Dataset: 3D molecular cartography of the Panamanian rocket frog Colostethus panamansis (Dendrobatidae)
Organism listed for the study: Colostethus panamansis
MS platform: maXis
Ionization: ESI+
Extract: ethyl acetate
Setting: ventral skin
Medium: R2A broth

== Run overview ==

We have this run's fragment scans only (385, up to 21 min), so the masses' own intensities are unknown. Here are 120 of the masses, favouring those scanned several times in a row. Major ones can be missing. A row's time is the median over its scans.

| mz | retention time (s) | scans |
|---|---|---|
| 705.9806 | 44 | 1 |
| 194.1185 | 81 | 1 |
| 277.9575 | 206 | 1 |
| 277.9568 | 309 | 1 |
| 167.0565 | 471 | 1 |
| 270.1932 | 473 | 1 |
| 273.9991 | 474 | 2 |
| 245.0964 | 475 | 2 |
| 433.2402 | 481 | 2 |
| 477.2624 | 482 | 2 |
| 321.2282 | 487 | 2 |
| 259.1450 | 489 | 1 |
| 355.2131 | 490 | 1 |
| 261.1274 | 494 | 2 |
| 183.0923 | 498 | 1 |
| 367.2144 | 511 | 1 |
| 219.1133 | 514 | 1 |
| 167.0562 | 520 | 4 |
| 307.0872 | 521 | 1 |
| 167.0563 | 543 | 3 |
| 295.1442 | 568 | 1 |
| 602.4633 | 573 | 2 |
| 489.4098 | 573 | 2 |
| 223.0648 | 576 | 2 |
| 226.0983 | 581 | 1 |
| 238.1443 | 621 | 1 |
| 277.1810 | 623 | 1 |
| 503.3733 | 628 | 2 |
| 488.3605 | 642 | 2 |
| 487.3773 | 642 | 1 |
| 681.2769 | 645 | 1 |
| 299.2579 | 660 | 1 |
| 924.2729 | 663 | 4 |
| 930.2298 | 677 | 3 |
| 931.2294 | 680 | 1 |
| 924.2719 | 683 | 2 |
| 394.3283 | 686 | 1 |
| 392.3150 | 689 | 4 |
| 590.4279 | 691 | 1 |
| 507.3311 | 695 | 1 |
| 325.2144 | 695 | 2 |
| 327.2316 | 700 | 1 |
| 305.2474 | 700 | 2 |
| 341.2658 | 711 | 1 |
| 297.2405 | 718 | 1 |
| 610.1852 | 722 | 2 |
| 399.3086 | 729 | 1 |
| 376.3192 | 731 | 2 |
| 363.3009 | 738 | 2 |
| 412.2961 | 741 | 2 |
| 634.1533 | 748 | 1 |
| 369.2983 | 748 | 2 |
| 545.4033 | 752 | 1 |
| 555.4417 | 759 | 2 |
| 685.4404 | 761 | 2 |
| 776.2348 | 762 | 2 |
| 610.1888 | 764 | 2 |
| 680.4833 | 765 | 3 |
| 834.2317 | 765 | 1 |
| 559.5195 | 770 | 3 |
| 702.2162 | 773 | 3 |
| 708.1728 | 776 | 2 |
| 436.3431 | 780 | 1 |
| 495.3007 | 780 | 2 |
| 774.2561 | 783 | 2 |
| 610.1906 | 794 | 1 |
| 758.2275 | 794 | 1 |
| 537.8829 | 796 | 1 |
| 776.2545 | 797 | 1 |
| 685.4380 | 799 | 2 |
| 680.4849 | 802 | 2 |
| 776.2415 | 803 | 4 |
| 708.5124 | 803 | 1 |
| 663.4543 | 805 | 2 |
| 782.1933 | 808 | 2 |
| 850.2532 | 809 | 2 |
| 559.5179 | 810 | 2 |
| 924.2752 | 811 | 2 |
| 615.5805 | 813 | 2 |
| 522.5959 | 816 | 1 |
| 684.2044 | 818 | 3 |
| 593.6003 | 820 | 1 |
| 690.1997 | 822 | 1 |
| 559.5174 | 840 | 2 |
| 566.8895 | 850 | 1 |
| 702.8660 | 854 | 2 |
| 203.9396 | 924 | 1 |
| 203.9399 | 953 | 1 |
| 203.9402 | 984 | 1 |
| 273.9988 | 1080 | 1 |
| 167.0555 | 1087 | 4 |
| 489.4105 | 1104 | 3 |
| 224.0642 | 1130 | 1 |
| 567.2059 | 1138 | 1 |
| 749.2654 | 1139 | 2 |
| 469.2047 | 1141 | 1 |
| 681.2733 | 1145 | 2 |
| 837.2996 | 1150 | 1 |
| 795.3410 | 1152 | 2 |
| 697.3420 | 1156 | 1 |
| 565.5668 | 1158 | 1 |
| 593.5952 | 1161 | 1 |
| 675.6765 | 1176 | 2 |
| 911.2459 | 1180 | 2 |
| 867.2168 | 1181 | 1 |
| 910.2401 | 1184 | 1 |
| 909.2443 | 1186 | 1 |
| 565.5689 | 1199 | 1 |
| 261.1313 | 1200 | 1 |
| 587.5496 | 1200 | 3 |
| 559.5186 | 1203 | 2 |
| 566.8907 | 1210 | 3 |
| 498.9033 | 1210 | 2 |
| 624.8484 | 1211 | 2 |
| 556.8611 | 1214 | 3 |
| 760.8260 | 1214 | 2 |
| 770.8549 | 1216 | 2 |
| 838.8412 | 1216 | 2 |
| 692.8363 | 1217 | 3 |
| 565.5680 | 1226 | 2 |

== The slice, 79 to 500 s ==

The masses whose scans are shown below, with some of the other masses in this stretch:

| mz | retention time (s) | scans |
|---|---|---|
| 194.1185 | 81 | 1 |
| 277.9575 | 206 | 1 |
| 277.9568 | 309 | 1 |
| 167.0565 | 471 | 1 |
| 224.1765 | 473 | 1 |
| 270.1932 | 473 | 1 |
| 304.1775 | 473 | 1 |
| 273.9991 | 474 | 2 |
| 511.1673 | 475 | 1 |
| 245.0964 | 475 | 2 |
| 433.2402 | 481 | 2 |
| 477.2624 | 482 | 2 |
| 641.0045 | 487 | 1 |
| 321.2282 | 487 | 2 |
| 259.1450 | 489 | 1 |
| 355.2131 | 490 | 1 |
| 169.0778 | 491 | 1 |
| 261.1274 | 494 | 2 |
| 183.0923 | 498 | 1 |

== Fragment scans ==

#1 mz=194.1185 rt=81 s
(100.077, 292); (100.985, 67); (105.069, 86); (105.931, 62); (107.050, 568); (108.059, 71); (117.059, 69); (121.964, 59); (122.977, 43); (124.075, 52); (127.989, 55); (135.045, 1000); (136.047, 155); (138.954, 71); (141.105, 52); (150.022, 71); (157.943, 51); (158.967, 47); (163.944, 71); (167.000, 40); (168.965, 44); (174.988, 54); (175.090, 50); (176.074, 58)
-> Likely formula C11H15NO2 ([M+H]+, ion C11H16NO2+). This scan alone may not settle the call. Confidence 0.83.
Peak assignments: 135.045: C8H7O2+; 124.075: C7H10NO+; 107.050: C7H7O+; 105.069: C8H9+; 100.077: C5H10NO+

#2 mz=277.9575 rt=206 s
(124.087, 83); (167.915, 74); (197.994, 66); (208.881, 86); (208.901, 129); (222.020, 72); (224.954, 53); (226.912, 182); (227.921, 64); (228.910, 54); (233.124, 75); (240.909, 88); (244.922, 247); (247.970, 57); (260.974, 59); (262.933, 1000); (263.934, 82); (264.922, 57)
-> Reads as inorganic or metal-containing ion. Confidence 0.80.

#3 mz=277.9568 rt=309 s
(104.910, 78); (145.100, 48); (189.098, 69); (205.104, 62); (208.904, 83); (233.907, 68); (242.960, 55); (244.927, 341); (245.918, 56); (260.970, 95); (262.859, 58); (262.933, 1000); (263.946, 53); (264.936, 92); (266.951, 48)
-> Reads as inorganic or metal-containing ion. Confidence 0.80.

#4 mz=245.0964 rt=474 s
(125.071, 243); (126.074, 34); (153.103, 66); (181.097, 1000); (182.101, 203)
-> Tentatively Cyclo(L-Pro-OMet), C[S+]([O-])CCC1NC(=O)C2CCCN2C1=O or a related isomer (C10H16N2O3S, [M+H]+). Confidence 0.63.
Peak assignments: 181.097: C9H13N2O2+; 153.103: C8H13N2O+; 125.071: C6H9N2O+

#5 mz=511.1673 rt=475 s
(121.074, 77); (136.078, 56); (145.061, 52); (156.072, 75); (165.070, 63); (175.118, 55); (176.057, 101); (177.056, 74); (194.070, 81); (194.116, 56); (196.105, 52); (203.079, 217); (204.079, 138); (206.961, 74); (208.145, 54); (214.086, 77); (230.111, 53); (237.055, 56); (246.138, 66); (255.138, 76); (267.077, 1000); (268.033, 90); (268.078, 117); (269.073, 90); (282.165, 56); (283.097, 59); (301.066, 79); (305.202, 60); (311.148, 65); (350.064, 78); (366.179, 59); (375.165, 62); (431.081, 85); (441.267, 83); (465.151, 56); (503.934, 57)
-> Comes out with scan 4, and together they fit one molecule, C10H16N2O3S, as [M+H]+ there and [2M+Na]+ here. Tentatively Cyclo(L-Pro-OMet), C[S+]([O-])CCC1NC(=O)C2CCCN2C1=O or a related isomer (C10H16N2O3S, [2M+Na]+). Another ion of the same compound would help confirm this. Confidence 0.57.
Peak assignments: 208.145: C11H18N3O+; 196.105: C7H15N3NaO2+; 177.056: C10H9O3+; 175.118: C6H15N4O2+

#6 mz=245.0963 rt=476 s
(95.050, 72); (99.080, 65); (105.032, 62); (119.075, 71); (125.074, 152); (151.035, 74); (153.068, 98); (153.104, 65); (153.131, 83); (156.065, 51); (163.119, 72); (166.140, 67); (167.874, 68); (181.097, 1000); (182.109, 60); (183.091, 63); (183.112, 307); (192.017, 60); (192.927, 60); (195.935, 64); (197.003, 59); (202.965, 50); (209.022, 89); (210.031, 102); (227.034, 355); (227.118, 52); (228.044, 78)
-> Tentatively Cyclo(L-Pro-OMet), C[S+]([O-])CCC1NC(=O)C2CCCN2C1=O or a related isomer (C10H16N2O3S, [M+H]+). This scan alone may not settle the call. Confidence 0.57.
Peak assignments: 183.112: C9H15N2O2+; 181.097: C9H13N2O2+; 156.065: C7H10NO3+; 153.104: C8H13N2O+; 153.068: C4H13N2O2S+; 105.032: C7H5O+; 99.080: C6H11O+; 95.050: C6H7O+

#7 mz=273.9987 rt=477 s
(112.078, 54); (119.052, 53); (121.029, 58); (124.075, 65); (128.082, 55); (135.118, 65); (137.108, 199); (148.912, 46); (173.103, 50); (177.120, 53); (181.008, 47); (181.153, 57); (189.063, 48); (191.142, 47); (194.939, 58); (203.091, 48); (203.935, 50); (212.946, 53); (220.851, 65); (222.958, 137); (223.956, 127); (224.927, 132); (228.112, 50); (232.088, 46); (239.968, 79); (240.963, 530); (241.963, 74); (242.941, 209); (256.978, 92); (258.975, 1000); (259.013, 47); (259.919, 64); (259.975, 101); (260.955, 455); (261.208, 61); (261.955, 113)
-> Reads as inorganic or metal-containing ion. Confidence 0.80.

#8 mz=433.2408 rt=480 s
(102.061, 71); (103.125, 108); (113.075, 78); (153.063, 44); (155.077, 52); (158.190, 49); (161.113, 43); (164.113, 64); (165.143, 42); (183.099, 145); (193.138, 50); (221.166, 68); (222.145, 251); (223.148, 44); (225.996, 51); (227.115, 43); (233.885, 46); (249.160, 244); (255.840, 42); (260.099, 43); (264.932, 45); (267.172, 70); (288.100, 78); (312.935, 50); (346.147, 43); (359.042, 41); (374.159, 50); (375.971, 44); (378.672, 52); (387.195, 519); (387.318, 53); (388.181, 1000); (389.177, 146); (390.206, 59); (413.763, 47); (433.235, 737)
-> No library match. No formula scored well. Neutral losses: C2H7N to 388.181, C2H6O to 387.195.

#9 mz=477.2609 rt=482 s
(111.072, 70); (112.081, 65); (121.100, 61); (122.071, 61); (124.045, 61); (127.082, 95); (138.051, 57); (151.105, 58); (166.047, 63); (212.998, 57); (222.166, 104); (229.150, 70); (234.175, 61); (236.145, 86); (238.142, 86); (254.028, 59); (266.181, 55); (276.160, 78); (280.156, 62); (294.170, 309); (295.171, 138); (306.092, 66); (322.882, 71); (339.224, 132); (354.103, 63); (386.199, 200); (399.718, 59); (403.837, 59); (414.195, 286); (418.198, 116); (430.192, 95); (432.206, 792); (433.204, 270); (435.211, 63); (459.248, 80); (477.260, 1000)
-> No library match. No formula scored well. Neutral losses: H2O to 459.248, C2H7N to 432.206, C3H9NO2 to 386.199.

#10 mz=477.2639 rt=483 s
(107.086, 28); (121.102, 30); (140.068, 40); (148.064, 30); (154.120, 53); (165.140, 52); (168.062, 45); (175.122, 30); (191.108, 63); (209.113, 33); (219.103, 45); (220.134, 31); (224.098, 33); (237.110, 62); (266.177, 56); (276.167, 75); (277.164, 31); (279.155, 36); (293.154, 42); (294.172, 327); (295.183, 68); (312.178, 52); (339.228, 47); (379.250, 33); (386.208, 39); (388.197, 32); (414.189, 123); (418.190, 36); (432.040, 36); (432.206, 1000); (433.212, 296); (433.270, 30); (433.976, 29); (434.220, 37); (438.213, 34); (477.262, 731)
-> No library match. No formula scored well. Neutral losses: C2H7N to 432.206. By mass alone: 165.140 C10H17N2+.

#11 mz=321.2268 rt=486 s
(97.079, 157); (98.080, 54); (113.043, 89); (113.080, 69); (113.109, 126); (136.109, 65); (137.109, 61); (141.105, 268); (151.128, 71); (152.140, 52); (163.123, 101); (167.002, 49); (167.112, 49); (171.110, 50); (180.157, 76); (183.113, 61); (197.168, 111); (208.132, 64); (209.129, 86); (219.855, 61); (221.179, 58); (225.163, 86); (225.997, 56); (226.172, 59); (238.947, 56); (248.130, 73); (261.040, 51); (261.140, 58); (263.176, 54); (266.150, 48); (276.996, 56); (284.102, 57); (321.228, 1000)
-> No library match. No formula scored well. By mass alone: 137.109 C8H13N2+, 113.109 C6H13N2+.

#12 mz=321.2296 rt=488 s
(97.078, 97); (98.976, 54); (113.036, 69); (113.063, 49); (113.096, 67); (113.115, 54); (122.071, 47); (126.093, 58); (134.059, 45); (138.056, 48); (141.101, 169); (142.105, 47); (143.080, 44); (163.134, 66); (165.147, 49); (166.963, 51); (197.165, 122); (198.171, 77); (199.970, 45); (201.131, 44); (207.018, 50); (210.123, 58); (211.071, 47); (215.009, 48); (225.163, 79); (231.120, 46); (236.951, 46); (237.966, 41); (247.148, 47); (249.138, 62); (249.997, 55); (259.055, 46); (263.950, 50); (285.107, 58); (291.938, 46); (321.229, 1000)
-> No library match. Formula candidates: C15H34N2O3P+ 0.10. By mass alone: 97.078 C5H9N2+.

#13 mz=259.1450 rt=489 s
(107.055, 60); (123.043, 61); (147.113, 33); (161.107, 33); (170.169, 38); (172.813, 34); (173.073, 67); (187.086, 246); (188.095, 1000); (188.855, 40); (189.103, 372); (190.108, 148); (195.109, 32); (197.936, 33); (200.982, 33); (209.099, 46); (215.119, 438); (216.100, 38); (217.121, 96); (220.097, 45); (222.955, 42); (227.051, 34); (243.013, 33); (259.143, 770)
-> Best ion formula, uncertain: C15H19N2O2+. Confidence 0.55.
Peak assignments: 259.143: precursor; 215.119: C13H15N2O+; 189.103: C11H13N2O+; 187.086: C11H11N2O+; 173.073: C10H9N2O+; 123.043: C7H7O2+

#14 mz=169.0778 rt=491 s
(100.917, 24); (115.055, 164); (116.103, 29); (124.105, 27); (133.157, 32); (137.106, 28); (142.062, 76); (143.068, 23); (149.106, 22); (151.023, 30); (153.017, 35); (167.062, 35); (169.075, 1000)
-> Composition C11H9N2+; not identified further. This scan alone may not settle the call.

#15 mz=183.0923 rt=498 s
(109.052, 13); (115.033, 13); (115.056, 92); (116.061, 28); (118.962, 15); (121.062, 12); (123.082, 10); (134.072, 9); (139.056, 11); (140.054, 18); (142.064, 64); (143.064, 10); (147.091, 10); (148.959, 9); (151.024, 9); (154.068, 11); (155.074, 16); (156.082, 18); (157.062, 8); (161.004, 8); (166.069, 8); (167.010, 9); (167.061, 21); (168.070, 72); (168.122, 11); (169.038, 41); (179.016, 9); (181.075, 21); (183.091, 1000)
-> Composition C12H11N2+; not identified further.

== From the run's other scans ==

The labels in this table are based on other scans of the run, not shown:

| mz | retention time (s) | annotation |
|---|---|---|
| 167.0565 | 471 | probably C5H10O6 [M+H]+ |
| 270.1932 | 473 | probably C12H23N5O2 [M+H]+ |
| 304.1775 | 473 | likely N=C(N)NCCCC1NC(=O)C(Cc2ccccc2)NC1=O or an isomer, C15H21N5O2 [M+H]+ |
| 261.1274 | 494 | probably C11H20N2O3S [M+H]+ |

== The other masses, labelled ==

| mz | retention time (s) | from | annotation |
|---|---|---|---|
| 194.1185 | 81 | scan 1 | probably C11H15NO2 [M+H]+ |
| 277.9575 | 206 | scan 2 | probably an inorganic or metal-containing ion |
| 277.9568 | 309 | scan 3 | probably an inorganic or metal-containing ion |
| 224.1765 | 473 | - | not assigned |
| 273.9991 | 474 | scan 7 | probably an inorganic or metal-containing ion |
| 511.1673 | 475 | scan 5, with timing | probably [2M+Na]+ of the molecule that gives 245.0964 (tentatively Cyclo(L-Pro-OMet) or an isomer) |
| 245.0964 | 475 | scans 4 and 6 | tentatively Cyclo(L-Pro-OMet) or an isomer, C10H16N2O3S [M+H]+ |
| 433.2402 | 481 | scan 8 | not assigned |
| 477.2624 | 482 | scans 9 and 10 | not assigned |
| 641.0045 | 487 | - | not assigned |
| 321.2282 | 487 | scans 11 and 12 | not assigned |
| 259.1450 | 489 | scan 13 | tentatively C15H19N2O2+ |
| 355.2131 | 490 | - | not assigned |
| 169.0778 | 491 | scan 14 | probably C11H9N2+ |
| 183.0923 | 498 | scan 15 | probably C12H11N2+ |

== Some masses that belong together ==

- At 475 s, 2 masses probably come from one molecule, tentatively Cyclo(L-Pro-OMet) or an isomer (C10H16N2O3S): 245.0964 [M+H]+ and 511.1673 [2M+Na]+.